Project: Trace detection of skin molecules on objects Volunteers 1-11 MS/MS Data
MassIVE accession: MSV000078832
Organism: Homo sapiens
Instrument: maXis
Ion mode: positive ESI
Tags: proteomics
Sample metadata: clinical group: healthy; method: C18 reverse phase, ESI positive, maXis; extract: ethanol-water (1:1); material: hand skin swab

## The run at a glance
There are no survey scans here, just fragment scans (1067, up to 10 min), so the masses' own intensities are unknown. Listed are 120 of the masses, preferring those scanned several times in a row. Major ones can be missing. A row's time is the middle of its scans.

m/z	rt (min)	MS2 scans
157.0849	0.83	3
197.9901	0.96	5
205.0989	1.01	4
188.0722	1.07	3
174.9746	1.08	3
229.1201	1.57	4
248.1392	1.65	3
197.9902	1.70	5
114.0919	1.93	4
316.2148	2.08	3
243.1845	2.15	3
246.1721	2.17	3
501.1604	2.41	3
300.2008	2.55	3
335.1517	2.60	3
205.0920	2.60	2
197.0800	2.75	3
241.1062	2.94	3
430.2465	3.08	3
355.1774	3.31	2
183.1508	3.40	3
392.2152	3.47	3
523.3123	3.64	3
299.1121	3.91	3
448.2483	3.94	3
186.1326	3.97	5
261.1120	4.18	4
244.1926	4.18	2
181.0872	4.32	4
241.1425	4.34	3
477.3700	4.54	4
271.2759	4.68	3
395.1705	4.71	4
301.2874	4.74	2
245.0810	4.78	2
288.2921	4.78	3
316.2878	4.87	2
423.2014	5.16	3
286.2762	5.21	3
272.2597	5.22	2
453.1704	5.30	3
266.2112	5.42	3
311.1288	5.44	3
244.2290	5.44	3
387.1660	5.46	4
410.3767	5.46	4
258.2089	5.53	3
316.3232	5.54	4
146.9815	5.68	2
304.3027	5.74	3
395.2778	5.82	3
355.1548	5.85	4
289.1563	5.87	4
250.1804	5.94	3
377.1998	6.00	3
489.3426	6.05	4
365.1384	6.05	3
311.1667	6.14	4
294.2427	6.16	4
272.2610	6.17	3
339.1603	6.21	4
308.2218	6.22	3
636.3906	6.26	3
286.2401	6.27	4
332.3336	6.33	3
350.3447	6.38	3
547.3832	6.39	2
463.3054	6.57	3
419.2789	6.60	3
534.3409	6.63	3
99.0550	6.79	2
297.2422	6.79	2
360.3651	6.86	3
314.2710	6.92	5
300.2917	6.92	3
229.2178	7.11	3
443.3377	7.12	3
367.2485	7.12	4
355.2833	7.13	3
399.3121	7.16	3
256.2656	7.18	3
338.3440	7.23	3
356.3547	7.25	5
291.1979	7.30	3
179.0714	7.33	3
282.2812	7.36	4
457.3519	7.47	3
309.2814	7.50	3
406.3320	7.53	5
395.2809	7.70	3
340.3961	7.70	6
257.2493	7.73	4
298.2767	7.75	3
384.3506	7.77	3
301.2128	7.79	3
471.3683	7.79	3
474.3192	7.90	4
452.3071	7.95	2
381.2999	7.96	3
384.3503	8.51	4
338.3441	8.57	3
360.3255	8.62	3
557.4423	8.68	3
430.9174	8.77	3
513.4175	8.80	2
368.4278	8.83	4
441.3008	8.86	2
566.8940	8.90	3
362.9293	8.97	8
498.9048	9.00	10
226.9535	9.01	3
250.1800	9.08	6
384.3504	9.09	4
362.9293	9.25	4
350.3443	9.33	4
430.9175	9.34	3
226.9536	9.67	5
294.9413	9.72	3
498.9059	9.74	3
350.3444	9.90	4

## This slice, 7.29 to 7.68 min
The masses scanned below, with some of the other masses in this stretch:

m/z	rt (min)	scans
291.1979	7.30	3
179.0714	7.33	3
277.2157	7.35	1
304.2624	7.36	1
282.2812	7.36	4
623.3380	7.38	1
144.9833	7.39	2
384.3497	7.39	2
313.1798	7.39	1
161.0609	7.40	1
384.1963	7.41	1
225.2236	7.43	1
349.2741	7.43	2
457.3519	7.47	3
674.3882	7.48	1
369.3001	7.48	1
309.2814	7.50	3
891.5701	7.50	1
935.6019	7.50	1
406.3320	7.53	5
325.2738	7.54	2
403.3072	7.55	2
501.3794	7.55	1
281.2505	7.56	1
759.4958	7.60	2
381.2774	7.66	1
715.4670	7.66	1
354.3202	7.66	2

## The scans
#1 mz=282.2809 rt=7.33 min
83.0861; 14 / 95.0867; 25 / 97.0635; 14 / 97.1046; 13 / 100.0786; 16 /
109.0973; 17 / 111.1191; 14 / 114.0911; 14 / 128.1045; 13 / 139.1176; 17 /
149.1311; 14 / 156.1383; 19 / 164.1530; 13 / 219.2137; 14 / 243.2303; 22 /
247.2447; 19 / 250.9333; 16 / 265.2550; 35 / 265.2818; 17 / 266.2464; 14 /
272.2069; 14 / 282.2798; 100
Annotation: Composition C18H36NO+; not identified further. Some main peaks are unassigned, so the spectrum may be mixed.

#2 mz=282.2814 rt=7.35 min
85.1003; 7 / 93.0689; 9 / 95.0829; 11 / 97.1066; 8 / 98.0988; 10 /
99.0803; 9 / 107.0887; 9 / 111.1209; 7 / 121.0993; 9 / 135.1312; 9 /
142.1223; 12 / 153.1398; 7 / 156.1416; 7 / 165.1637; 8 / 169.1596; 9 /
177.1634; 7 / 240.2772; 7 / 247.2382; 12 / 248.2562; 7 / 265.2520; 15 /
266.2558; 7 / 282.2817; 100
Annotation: Precursor loses NH3 to 265.2520. Low-mass fragments fit 169.1596 C11H21O+. Formula: undetermined. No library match.

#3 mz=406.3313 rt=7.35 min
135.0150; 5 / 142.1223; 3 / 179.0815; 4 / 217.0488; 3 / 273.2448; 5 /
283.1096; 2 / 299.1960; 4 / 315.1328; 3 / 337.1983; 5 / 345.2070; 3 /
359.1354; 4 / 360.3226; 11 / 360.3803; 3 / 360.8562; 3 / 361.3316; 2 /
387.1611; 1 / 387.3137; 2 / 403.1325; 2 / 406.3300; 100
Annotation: Composition C23H45NNaO3+; not identified further. Another ion of the same compound would help confirm this.

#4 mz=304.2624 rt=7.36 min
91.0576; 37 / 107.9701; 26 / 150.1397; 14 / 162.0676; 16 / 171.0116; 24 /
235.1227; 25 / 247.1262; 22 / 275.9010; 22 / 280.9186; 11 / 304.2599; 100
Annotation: Best ion formula, uncertain: C18H35NNaO+. Another ion of the same compound would help confirm this.

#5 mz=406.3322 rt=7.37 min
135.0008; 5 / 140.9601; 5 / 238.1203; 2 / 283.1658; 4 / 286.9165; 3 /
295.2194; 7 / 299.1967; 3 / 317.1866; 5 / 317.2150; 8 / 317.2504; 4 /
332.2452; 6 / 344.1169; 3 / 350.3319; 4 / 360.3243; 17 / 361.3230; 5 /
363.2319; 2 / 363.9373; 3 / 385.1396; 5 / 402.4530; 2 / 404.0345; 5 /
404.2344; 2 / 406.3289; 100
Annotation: Composition C23H45NNaO3+; not identified further. Another ion of the same compound would help confirm this.

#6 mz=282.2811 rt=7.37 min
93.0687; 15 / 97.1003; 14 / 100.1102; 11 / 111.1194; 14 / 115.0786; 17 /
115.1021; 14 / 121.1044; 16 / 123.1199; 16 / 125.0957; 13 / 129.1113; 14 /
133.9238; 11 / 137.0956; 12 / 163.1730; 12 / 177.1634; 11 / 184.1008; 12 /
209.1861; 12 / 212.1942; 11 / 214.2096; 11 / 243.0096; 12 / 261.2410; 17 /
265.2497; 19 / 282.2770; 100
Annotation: Best ion formula, uncertain: C18H36NO+. Some main peaks are unassigned, so the spectrum may be mixed.

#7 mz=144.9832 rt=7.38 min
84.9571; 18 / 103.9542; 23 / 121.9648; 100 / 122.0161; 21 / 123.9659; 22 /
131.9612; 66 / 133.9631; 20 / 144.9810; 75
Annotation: Reads as inorganic or metal-containing ion.

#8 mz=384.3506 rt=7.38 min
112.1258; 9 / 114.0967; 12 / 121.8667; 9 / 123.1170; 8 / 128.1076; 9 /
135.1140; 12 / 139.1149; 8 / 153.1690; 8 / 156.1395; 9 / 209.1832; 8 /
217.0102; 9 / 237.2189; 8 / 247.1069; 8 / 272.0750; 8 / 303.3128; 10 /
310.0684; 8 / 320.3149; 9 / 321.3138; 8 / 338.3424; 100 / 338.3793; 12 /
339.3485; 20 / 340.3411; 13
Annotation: [M+H]+ of C23H45NO3; a weak lead is 4-hydroxy-1-octadecylpyrrolidine-2-carboxylic acid, CCCCCCCCCCCCCCCCCCN1CC(O)CC1C(=O)O or something close to it.
Fragment ions: m/z 123.1170 C9H15+; m/z 128.1076 C7H14NO+; m/z 321.3138 C22H41O+ (CH5NO2 lost); m/z 338.3424 C22H44NO+ (CH2O2 lost)
Chance of each structure for C23H45NO3 [M+H]+: 4-hydroxy-1-octadecylpyrrolidine-2-carboxylic acid, CCCCCCCCCCCCCCCCCCN1CC(O)CC1C(=O)O, p=0.21; none of these, p=0.79

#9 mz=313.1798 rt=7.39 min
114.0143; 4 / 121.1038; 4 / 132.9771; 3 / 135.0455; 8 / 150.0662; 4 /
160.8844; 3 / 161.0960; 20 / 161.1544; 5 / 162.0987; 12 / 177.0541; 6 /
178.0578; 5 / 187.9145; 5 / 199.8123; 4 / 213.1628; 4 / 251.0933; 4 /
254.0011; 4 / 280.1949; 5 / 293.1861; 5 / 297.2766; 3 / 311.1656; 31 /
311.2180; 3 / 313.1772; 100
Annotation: Low-mass fragments fit 161.1544 C9H21O2+. Formula: undetermined. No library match.

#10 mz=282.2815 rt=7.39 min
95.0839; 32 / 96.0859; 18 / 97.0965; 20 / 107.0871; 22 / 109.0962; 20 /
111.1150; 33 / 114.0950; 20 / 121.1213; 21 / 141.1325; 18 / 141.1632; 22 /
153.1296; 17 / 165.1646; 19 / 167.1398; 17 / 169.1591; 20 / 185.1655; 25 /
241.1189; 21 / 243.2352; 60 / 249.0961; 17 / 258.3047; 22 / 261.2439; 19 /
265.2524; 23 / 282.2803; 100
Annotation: Best ion formula, uncertain: C18H36NO+. Some main peaks are unassigned, so the spectrum may be mixed.

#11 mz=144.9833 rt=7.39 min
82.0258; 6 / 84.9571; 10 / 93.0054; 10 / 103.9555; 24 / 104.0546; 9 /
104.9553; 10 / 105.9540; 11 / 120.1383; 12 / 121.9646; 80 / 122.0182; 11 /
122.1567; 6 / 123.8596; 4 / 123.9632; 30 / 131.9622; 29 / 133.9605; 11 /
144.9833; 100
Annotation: Reads as inorganic or metal-containing ion.

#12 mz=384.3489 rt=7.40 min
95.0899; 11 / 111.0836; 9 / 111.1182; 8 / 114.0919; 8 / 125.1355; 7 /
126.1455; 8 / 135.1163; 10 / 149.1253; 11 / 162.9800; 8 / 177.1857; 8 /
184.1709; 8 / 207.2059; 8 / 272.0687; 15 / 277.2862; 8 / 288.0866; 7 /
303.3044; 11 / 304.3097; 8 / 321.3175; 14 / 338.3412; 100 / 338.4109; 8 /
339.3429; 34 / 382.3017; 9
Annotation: Best ion formula, uncertain: C23H46NO3+.
Fragment ions: m/z 114.0919 C6H12NO+; m/z 135.1163 C10H15+; m/z 303.3044 C22H39+; m/z 338.3412 C22H44NO+ (CH2O2 lost)

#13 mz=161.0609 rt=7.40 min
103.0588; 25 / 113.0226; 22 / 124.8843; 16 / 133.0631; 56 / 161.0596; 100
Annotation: Composition C10H9O2+; not identified further. A better scan would help confirm this.

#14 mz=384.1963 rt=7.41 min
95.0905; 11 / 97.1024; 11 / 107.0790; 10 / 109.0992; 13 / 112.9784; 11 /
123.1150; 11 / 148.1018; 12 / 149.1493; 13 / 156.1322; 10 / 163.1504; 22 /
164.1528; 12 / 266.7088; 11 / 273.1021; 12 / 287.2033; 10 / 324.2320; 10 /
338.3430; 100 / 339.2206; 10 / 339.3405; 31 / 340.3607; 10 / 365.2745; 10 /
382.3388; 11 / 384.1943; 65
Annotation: Composition C24H27NNaO2+; not identified further. Another ion of the same compound would help confirm this. Some main peaks are unassigned, so the spectrum may be mixed.

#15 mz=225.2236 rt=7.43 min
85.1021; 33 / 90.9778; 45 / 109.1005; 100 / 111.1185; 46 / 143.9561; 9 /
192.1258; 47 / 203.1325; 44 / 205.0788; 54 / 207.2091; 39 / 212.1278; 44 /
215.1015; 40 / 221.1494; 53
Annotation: Best ion formula, uncertain: C15H29O+. Some main peaks are unassigned, so the spectrum may be mixed.

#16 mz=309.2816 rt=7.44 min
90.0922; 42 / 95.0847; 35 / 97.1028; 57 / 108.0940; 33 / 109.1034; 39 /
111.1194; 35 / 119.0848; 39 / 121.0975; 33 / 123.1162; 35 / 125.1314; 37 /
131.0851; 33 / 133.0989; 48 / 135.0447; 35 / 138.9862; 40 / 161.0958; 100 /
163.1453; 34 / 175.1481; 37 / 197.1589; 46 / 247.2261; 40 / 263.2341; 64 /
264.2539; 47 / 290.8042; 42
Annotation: Low-mass fragments fit 90.0922 C4H12NO+. Formula: undetermined. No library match.

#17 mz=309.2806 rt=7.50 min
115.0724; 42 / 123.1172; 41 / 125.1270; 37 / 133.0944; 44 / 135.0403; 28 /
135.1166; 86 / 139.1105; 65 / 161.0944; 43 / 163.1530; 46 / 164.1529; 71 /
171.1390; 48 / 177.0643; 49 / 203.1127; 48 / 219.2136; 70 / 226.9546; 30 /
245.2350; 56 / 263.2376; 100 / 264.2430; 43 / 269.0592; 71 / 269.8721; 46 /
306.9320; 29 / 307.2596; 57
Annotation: Best ion formula, uncertain: C20H37O2+. Some main peaks are unassigned, so the spectrum may be mixed.

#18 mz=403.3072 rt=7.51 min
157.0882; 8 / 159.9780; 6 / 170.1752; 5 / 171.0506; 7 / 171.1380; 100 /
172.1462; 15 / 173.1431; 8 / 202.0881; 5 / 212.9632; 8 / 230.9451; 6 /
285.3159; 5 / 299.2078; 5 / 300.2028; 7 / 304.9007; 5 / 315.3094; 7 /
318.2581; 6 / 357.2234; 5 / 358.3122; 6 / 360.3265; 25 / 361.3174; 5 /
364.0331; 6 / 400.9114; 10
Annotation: [M+H]+ of C22H42O6; a weak lead is Triethylene glycol bis(2-ethylhexanoate), CCCCC(CC)C(=O)OCCOCCOCCOC(=O)C(CC)CCCC or something close to it.
Fragment ions: m/z 171.1380 C10H19O2+; m/z 285.3159 C19H41O+ (C3H2O5 lost)
Chance of each structure for C22H42O6 [M+H]+: Triethylene glycol bis(2-ethylhexanoate), CCCCC(CC)C(=O)OCCOCCOCCOC(=O)C(CC)CCCC, p=0.12; none of these, p=0.88

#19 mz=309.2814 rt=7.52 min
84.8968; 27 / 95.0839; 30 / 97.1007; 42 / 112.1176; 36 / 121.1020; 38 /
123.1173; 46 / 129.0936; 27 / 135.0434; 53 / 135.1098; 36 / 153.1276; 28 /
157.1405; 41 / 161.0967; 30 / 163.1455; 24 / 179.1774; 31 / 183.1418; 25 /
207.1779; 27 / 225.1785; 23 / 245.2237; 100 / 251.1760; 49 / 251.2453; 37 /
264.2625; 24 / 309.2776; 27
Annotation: Composition C20H37O2+; not identified further. Some main peaks are unassigned, so the spectrum may be mixed.

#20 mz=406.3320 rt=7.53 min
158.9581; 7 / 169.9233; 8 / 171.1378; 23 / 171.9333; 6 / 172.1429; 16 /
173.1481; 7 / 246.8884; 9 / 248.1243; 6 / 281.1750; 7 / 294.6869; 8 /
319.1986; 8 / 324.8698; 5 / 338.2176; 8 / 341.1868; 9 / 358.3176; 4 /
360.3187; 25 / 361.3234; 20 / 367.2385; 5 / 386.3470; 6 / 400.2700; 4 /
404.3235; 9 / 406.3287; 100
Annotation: Composition C23H45NNaO3+; not identified further. Another ion of the same compound would help confirm this.

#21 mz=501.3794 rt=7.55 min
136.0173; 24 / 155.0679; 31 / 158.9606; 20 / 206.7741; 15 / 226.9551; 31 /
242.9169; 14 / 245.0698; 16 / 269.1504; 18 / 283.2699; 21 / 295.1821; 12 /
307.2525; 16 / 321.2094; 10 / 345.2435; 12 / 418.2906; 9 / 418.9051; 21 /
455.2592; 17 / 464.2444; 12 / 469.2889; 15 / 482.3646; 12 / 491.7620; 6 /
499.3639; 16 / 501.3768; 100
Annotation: Best ion formula, uncertain: C26H54NaO7+. Another ion of the same compound would help confirm this.

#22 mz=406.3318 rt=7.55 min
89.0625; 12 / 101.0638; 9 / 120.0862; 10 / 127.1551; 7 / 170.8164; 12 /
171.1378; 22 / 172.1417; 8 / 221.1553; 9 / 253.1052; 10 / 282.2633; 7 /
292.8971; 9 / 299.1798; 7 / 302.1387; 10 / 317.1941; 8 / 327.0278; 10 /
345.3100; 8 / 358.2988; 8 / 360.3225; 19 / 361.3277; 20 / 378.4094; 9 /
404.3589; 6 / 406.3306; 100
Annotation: Composition C23H45NNaO3+; not identified further. Another ion of the same compound would help confirm this.

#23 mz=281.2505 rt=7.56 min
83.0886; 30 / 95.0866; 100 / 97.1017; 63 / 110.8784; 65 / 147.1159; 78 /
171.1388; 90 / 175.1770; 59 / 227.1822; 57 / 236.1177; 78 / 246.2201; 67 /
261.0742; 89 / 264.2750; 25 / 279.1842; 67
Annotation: Best ion formula, uncertain: C18H33O2+. Some main peaks are unassigned, so the spectrum may be mixed.

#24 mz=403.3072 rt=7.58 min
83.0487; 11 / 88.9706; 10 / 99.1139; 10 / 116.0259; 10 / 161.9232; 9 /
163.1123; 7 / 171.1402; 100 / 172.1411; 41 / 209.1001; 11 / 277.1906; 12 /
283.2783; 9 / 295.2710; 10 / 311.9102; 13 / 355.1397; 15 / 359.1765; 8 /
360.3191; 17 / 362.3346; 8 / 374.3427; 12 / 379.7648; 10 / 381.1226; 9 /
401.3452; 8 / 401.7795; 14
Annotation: Best ion formula, uncertain: C22H43O6+. Some main peaks are unassigned, so the spectrum may be mixed.

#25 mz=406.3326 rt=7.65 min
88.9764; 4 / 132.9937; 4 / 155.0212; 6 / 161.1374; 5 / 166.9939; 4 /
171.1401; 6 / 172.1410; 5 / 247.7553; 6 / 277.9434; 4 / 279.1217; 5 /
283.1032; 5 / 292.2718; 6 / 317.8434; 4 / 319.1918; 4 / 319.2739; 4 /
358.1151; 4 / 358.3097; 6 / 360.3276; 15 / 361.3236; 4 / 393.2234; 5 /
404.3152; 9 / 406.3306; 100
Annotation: Best ion formula, uncertain: C23H45NNaO3+. Another ion of the same compound would help confirm this.

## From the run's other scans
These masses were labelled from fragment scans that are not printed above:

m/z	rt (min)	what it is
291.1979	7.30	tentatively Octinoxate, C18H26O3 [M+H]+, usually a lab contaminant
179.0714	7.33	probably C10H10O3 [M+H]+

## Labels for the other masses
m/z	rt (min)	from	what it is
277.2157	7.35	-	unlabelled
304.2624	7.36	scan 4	tentatively C18H35NNaO+
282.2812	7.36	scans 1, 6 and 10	probably C18H36NO+ (the spectrum may be mixed)
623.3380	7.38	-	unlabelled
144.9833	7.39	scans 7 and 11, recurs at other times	probably an inorganic or metal-containing ion (perhaps background, or a peak's tail)
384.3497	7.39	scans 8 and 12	tentatively 4-hydroxy-1-octadecylpyrrolidine-2-carboxylic acid or an isomer, C23H45NO3 [M+H]+
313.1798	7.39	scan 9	unlabelled
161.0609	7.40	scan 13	probably C10H9O2+
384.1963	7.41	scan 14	probably C24H27NNaO2+ (the spectrum may be mixed)
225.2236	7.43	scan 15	tentatively C15H29O+ (the spectrum may be mixed)
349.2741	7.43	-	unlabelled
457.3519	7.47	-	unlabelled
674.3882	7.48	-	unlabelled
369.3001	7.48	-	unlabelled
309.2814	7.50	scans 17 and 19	tentatively C20H37O2+ (the spectrum may be mixed)
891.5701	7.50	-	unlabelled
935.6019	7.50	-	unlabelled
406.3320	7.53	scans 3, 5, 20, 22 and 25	probably C23H45NNaO3+
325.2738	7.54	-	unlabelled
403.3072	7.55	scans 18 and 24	tentatively Triethylene glycol bis(2-ethylhexanoate) or an isomer, C22H42O6 [M+H]+, usually a lab contaminant
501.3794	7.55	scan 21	tentatively C26H54NaO7+
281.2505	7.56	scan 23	tentatively C18H33O2+ (the spectrum may be mixed)
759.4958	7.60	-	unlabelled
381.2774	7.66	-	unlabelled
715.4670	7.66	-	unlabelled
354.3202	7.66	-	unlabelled